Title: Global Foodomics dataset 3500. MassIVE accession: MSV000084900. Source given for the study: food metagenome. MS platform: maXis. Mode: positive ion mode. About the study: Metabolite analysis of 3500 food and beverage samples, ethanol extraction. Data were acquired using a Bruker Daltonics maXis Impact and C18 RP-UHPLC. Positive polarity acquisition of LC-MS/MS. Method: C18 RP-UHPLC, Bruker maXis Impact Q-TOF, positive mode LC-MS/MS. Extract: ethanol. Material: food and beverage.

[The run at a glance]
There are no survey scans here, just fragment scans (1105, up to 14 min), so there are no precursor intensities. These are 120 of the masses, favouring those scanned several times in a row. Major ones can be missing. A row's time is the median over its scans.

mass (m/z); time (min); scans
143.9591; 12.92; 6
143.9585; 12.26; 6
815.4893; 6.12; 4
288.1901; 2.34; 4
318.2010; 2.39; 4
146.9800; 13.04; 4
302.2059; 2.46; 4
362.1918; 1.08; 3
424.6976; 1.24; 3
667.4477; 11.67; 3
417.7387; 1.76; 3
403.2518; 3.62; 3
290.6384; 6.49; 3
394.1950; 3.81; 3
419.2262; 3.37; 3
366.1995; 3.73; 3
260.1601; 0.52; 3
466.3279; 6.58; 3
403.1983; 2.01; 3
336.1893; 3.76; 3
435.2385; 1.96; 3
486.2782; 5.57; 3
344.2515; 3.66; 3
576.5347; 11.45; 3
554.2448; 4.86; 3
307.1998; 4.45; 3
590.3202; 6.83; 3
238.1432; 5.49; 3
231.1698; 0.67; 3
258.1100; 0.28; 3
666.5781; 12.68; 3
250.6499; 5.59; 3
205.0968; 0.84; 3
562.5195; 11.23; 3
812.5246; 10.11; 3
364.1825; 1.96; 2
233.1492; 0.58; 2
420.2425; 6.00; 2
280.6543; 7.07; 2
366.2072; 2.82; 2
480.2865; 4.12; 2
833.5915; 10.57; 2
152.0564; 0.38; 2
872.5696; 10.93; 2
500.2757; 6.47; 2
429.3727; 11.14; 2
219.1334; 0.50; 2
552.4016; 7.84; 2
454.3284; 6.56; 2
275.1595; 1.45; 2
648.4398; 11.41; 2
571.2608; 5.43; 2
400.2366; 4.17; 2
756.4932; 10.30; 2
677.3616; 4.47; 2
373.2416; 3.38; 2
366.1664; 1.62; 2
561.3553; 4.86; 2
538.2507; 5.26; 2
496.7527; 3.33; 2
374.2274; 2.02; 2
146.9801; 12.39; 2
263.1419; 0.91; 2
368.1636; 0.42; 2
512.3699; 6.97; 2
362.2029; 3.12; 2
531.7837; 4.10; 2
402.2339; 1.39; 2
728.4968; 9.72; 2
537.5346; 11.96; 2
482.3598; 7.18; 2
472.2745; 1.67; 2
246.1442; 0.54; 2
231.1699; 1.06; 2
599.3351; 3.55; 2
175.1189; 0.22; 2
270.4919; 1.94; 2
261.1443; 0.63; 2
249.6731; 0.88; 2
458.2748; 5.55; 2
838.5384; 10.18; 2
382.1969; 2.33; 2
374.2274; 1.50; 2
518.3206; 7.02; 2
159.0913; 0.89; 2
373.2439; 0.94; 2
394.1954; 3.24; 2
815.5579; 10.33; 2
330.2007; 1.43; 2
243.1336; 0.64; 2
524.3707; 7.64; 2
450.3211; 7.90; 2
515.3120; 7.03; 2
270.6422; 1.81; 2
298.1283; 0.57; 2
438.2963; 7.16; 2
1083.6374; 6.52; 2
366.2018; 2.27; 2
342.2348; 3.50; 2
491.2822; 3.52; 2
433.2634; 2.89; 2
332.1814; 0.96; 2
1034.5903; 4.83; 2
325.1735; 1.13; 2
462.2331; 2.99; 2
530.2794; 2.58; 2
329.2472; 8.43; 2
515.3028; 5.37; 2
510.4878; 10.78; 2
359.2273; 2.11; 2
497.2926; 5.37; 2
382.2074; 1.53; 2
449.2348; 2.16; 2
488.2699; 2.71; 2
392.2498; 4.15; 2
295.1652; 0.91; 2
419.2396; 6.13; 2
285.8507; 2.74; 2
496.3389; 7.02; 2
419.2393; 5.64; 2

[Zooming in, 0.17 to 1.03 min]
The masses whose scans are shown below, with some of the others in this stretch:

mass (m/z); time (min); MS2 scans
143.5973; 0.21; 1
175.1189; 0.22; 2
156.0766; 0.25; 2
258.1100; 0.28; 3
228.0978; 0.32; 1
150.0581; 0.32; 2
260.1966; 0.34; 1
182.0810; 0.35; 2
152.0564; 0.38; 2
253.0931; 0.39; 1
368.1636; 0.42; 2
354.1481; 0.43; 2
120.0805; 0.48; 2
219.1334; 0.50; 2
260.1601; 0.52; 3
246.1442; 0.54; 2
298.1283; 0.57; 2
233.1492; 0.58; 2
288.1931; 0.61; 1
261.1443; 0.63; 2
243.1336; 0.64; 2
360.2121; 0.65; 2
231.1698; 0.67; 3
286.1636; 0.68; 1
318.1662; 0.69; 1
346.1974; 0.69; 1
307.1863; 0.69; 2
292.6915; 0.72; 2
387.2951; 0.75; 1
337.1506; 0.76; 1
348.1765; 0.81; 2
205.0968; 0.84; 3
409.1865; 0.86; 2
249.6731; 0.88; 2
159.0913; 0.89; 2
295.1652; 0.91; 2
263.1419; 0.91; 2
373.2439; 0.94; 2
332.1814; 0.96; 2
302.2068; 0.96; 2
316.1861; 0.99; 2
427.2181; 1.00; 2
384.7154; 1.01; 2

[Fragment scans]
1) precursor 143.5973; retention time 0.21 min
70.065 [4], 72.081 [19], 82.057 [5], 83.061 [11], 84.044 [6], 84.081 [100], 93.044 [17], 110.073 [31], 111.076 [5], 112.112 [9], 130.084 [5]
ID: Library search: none. Formula: undetermined.

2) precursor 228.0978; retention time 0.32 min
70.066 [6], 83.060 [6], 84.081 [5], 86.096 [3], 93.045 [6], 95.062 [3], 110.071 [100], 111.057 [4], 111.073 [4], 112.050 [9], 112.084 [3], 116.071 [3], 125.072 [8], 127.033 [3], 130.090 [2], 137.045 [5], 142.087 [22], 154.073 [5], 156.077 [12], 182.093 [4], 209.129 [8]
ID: Likely formula C9H13N3O4 ([M+H]+, ion C9H14N3O4+).
Fragment ions:
- 83.060 C4H7N2+
- 84.081 C5H10N+
- 93.045 C5H5N2+
- 110.071 C5H8N3+
- 112.050 C4H6N3O+
- 142.087 C7H12NO2+ loss of C2H2N2O2
- 156.077 C6H10N3O2+ loss of C3H4O2
- 182.093 C8H12N3O2+ loss of CH2O2

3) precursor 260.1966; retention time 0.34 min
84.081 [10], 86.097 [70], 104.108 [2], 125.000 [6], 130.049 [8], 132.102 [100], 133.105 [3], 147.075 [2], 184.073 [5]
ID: Likely formula C12H25N3O3 ([M+H]+, ion C12H26N3O3+). Likely class: Carboxylic acids and derivatives.
Fragment ions:
- 84.081 C5H10N+
- 86.097 C5H12N+
- 130.049 C5H8NO3+
- 132.102 C6H14NO2+

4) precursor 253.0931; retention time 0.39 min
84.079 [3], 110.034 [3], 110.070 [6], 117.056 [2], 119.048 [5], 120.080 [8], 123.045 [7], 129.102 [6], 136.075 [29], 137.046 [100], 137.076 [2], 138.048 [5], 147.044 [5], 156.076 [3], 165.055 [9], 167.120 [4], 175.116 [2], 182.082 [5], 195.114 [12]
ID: [M+H]+ of C10H12N4O4, probably Deoxyinosine, O=c1[nH]cnc2c1ncn2C1CC(O)C(CO)O1.
Chance of each structure for C10H12N4O4 [M+H]+:
- 73% Deoxyinosine, O=c1[nH]cnc2c1ncn2C1CC(O)C(CO)O1
- 27% something else
Fragment ions:
- 110.070 C5H8N3+
- 136.075 C8H10NO+
- 137.046 C5H5N4O+ from *n1cnc2c(=O)[nH]cnc21

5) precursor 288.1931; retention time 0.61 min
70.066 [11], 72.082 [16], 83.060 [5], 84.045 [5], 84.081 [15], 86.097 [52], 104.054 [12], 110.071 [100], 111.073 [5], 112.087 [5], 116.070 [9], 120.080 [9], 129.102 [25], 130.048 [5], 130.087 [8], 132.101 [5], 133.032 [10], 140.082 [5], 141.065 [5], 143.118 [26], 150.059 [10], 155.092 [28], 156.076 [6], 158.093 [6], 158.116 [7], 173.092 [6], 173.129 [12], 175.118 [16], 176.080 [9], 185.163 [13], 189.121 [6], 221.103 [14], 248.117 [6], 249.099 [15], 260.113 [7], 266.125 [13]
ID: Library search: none. Formula: undetermined. Low-mass fragments fit 143.118 C7H15N2O+, 116.070 C5H10NO2+, 110.071 C5H8N3+, 84.081 C5H10N+, 84.045 C4H6NO+. Often a marker: 110.071 (histidine immonium); isomers are possible.

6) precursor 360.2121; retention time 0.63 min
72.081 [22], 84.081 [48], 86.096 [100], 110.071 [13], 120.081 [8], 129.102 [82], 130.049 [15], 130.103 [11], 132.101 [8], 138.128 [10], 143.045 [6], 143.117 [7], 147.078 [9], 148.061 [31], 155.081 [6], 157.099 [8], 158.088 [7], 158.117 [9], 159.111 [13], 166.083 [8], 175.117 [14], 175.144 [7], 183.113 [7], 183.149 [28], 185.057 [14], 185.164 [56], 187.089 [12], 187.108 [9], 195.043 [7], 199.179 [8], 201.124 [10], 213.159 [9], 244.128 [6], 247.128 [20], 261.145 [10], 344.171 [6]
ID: Likely formula C16H29N3O6 ([M+H]+, ion C16H30N3O6+).
Fragment ions:
- 72.081 C4H10N+
- 84.081 C5H10N+
- 86.096 C5H12N+
- 110.071 C5H8N3+
- 130.049 C5H8NO3+
- 132.101 C6H14NO2+
- 138.128 C9H16N+
- 143.045 C5H7N2O3+
- 143.117 C7H15N2O+
- 148.061 C5H10NO4+
- 155.081 C7H11N2O2+
- 158.117 C8H16NO2+
- 159.111 C7H15N2O2+
- 175.144 C8H19N2O2+
- 183.113 C9H15N2O2+
- 183.149 C10H19N2O+
- 185.057 C10H7N3O+•
- 185.164 C10H21N2O+
- 199.179 C11H23N2O+
- 213.159 C11H21N2O2+
- 244.128 C10H18N3O4+
- 247.128 C10H19N2O5+
- 261.145 C11H21N2O5+ loss of C5H9NO

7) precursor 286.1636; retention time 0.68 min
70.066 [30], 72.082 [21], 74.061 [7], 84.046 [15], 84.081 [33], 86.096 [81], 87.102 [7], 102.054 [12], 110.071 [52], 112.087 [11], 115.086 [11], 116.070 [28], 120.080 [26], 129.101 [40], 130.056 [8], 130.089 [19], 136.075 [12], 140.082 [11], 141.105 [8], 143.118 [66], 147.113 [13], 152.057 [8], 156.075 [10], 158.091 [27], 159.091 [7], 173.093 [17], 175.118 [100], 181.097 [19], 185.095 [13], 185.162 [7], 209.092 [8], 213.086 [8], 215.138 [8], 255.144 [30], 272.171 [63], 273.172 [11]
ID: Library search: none. Formula: undetermined. Low-mass fragments fit 143.118 C7H15N2O+, 116.070 C5H10NO2+, 115.086 C5H11N2O+, 102.054 C4H8NO2+, 86.096 C5H12N+, 84.081 C5H10N+. Often a marker: 86.096 (leucine or isoleucine immonium), 84.081 (lysine or pipecolate immonium); isomers are possible.

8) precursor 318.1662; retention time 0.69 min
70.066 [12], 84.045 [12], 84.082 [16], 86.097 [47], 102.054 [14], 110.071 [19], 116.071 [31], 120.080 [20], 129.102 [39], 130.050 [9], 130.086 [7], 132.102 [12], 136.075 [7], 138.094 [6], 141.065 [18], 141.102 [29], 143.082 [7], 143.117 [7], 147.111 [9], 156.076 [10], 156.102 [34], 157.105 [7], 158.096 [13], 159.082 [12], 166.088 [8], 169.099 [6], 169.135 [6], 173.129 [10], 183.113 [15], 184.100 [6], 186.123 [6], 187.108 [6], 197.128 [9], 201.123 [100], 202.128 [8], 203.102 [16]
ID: Likely formula C13H23N3O6 ([M+H]+, ion C13H24N3O6+).
Chance of each structure for C13H23N3O6 [M+H]+:
- 7% Asp-Leu-Ala, CC(C)CC(NC(=O)C(N)CC(=O)O)C(=O)NC(C)C(=O)O
- 5% Asp-Ile-Ala, CCC(C)C(NC(=O)C(N)CC(=O)O)C(=O)NC(C)C(=O)O
- 88% something else
Fragment ions:
- 70.066 C4H8N+
- 84.045 C4H6NO+
- 86.097 C5H12N+
- 102.054 C4H8NO2+
- 110.071 C5H8N3+
- 116.071 C5H10NO2+
- 130.050 C5H8NO3+
- 130.086 C6H12NO2+
- 132.102 C6H14NO2+
- 136.075 C8H10NO+
- 141.065 C6H9N2O2+
- 141.102 C7H13N2O+
- 143.117 C7H15N2O+
- 156.076 C6H10N3O2+
- 156.102 C8H14NO2+
- 158.096 C11H12N+
- 183.113 C9H15N2O2+
- 186.123 C8H16N3O2+
- 187.108 C8H15N2O3+
- 197.128 C10H17N2O2+
- 201.123 C9H17N2O3+
- 203.102 C8H15N2O4+

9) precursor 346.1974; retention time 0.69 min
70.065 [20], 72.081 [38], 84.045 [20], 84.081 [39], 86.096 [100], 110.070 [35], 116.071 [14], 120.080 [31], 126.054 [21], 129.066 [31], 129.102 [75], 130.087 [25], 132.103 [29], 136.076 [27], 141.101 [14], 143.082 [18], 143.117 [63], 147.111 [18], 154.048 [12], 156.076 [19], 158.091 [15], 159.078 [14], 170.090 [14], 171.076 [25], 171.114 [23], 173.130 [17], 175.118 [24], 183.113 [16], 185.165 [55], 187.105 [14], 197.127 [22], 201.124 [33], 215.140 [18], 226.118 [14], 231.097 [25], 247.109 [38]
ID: Likely formula C15H27N3O6 ([M+H]+, ion C15H28N3O6+). This scan alone may not settle the call.
Chance of each structure for C15H27N3O6 [M+H]+:
- 28% Leu-Val-Asp, CC(C)CC(N)C(=O)NC(C(=O)NC(CC(=O)O)C(=O)O)C(C)C
- 7% Ile-Val-Asp, CCC(C)C(N)C(=O)NC(C(=O)NC(CC(=O)O)C(=O)O)C(C)C
- 65% something else
Fragment ions:
- 70.065 C4H8N+
- 72.081 C4H10N+
- 84.045 C4H6NO+
- 84.081 C5H10N+
- 86.096 C5H12N+
- 110.070 C5H8N3+
- 116.071 C5H10NO2+
- 126.054 C6H8NO2+
- 129.066 C5H9N2O2+
- 130.087 C6H12NO2+
- 136.076 C8H10NO+
- 141.101 C7H13N2O+
- 143.082 C6H11N2O2+
- 143.117 C7H15N2O+
- 147.111 C6H15N2O2+
- 156.076 C6H10N3O2+
- 158.091 C6H12N3O2+
- 171.076 C7H11N2O3+
- 183.113 C9H15N2O2+
- 185.165 C10H21N2O+
- 226.118 C10H16N3O3+
- 231.097 C9H15N2O5+

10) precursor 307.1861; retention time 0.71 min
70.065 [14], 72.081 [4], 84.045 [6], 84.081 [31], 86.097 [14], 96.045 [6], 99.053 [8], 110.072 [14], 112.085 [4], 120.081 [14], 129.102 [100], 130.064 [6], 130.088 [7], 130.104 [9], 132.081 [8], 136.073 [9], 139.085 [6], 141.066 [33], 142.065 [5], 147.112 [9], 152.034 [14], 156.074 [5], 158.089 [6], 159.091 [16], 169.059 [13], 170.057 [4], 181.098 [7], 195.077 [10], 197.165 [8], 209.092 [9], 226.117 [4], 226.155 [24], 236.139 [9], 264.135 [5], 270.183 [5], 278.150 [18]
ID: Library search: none. Formula candidates: C13H27N2O6+, score 0.16. Low-mass fragments fit 147.112 C6H15N2O2+, 96.045 C5H6NO+, 84.081 C5H10N+, 84.045 C4H6NO+, 70.065 C4H8N+. Often a marker: 84.081 (lysine or pipecolate immonium); isomers are possible.

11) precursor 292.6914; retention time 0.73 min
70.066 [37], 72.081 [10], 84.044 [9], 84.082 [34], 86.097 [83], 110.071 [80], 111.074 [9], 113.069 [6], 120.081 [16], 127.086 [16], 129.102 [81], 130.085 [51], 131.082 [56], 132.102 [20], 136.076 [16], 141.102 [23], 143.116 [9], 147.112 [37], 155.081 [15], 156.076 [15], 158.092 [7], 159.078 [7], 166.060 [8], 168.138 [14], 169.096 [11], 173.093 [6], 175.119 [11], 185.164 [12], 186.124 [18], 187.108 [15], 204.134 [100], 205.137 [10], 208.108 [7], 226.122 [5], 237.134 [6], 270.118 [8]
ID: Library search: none. Formula: undetermined. Low-mass fragments fit 86.097 C5H12N+, 84.044 C4H6NO+, 72.081 C4H10N+. Often a marker: 86.097 (leucine or isoleucine immonium); isomers are possible.

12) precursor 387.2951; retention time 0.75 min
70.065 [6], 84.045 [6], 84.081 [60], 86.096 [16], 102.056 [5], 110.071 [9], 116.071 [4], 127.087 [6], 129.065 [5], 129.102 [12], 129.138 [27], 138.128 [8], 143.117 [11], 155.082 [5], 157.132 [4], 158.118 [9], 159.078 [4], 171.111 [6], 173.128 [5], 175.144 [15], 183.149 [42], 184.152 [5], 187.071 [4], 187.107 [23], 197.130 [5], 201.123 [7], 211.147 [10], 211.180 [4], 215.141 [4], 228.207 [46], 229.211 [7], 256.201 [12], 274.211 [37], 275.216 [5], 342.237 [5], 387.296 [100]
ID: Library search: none. Formula candidates: C19H39N4O4+, score 0.22. Low-mass fragments fit 138.128 C9H16N+, 129.138 C7H17N2+, 129.065 C5H9N2O2+, 127.087 C6H11N2O+, 110.071 C5H8N3+, 86.096 C5H12N+, 84.081 C5H10N+, 70.065 C4H8N+. Often a marker: 86.096 (leucine or isoleucine immonium), 84.081 (lysine or pipecolate immonium); isomers are possible.

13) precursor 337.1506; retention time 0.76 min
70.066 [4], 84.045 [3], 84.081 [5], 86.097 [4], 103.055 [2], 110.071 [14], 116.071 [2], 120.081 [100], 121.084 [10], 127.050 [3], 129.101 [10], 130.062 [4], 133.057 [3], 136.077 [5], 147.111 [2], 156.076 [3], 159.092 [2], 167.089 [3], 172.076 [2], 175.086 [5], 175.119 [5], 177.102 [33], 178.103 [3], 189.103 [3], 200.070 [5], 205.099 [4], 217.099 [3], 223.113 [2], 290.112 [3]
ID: Likely formula C15H20N4O5 ([M+H]+, ion C15H21N4O5+).
Fragment ions:
- 84.081 C5H10N+
- 110.071 C5H8N3+
- 130.062 C4H8N3O2+
- 175.086 C10H11N2O+
- 175.119 C6H15N4O2+
- 177.102 C10H13N2O+
- 200.070 C12H10NO2+

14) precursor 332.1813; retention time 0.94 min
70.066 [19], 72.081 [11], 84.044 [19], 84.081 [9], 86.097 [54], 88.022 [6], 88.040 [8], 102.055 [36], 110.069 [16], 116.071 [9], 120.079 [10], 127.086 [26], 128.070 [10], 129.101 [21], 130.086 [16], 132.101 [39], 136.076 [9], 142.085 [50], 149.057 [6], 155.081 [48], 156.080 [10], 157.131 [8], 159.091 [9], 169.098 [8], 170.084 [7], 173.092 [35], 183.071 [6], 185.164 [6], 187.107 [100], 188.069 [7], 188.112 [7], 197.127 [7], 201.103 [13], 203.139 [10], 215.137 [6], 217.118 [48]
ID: Likely formula C14H25N3O6 ([M+H]+, ion C14H26N3O6+).
Chance of each structure for C14H25N3O6 [M+H]+:
- 8% Glu-Ala-Ile, CCC(C)C(NC(=O)C(C)NC(=O)C(N)CCC(=O)O)C(=O)O
- 3% Glu-Ala-Leu, CC(C)CC(NC(=O)C(C)NC(=O)C(N)CCC(=O)O)C(=O)O
- 89% something else
Fragment ions:
- 70.066 C4H8N+
- 72.081 C4H10N+
- 84.044 C4H6NO+
- 84.081 C5H10N+
- 86.097 C5H12N+
- 88.040 C3H6NO2+
- 102.055 C4H8NO2+
- 116.071 C5H10NO2+
- 127.086 C6H11N2O+
- 128.070 C6H10NO2+
- 130.086 C6H12NO2+
- 132.101 C6H14NO2+
- 136.076 C8H10NO+
- 142.085 C7H12NO2+
- 155.081 C7H11N2O2+
- 156.080 C11H10N+
- 159.091 C10H11N2+
- 173.092 C7H13N2O3+
- 185.164 C10H21N2O+
- 187.107 C8H15N2O3+
- 203.139 C9H19N2O3+
- 217.118 C9H17N2O4+

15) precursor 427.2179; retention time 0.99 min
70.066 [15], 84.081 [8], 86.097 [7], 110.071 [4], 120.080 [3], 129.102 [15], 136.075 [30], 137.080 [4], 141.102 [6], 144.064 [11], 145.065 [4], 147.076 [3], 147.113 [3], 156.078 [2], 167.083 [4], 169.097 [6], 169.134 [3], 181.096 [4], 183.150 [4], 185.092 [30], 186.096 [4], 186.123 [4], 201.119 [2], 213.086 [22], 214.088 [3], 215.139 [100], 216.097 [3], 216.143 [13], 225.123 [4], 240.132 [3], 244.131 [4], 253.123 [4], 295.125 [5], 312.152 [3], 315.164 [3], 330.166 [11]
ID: Likely formula C19H30N4O7 ([M+H]+, ion C19H31N4O7+).
Chance of each structure for C19H30N4O7 [M+H]+:
- 16% CC(C)C(NC(=O)C1CCCN1C(=O)C(CC(=O)O)NC(=O)C1CCCN1)C(=O)O (in silico)
- 84% something else
Fragment ions:
- 84.081 C5H10N+
- 86.097 C5H12N+
- 110.071 C5H8N3+
- 136.075 C8H10NO+
- 141.102 C7H13N2O+
- 144.064 C6H10NO3+
- 169.097 C8H13N2O2+
- 185.092 C8H13N2O3+
- 213.086 C9H13N2O4+
- 215.139 C10H19N2O3+
- 225.123 C11H17N2O3+
- 295.125 C9H19N4O7+
- 330.166 C14H24N3O6+ loss of C5H7NO

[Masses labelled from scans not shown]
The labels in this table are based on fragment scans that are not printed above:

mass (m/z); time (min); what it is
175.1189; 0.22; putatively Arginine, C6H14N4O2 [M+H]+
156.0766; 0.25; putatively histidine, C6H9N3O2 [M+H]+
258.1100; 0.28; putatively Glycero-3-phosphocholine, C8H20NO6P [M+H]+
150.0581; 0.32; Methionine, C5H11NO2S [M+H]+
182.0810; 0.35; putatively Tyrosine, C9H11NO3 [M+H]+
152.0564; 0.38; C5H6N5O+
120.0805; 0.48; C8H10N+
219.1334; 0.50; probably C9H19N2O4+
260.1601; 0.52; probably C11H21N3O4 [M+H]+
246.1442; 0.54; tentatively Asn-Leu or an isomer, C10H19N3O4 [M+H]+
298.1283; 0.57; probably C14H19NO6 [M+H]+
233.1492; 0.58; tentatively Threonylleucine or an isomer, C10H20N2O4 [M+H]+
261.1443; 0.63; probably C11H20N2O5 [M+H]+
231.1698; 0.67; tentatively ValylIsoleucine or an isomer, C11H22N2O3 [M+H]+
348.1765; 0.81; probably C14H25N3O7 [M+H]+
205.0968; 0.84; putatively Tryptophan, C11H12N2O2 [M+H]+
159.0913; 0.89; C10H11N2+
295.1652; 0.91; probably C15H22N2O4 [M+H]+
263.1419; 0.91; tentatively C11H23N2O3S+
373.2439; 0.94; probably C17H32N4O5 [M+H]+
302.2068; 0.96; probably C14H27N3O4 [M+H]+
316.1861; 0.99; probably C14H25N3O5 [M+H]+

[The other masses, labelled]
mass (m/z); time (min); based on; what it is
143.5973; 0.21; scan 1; unknown
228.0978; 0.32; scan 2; probably C9H13N3O4 [M+H]+
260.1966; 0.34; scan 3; probably C12H25N3O3 [M+H]+
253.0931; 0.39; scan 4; likely Deoxyinosine, C10H12N4O4 [M+H]+
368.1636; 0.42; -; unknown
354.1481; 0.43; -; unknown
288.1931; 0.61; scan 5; unknown
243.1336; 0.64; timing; probably [M+H-H2O]+ of the molecule that gives 261.1443 (C11H20N2O5)
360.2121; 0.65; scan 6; probably C16H29N3O6 [M+H]+
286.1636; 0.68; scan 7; unknown
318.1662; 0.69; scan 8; probably C13H23N3O6 [M+H]+
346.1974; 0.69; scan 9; probably C15H27N3O6 [M+H]+
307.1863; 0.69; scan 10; unknown
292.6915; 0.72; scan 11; unknown
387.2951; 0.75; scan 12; unknown
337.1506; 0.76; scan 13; probably C15H20N4O5 [M+H]+
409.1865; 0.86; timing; probably [2M+H]+ of the molecule that gives 205.0968 (putatively Tryptophan)
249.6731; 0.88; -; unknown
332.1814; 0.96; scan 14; probably C14H25N3O6 [M+H]+
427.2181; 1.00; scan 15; probably C19H30N4O7 [M+H]+
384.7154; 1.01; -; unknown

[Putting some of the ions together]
- At 0.63 min, 2 masses probably come from one molecule, C11H20N2O5: 261.1443 [M+H]+ and 243.1336 [M+H-H2O]+.
- At 0.84 min, 2 masses probably come from one molecule, putatively Tryptophan (C11H12N2O2): 205.0968 [M+H]+ and 409.1865 [2M+H]+.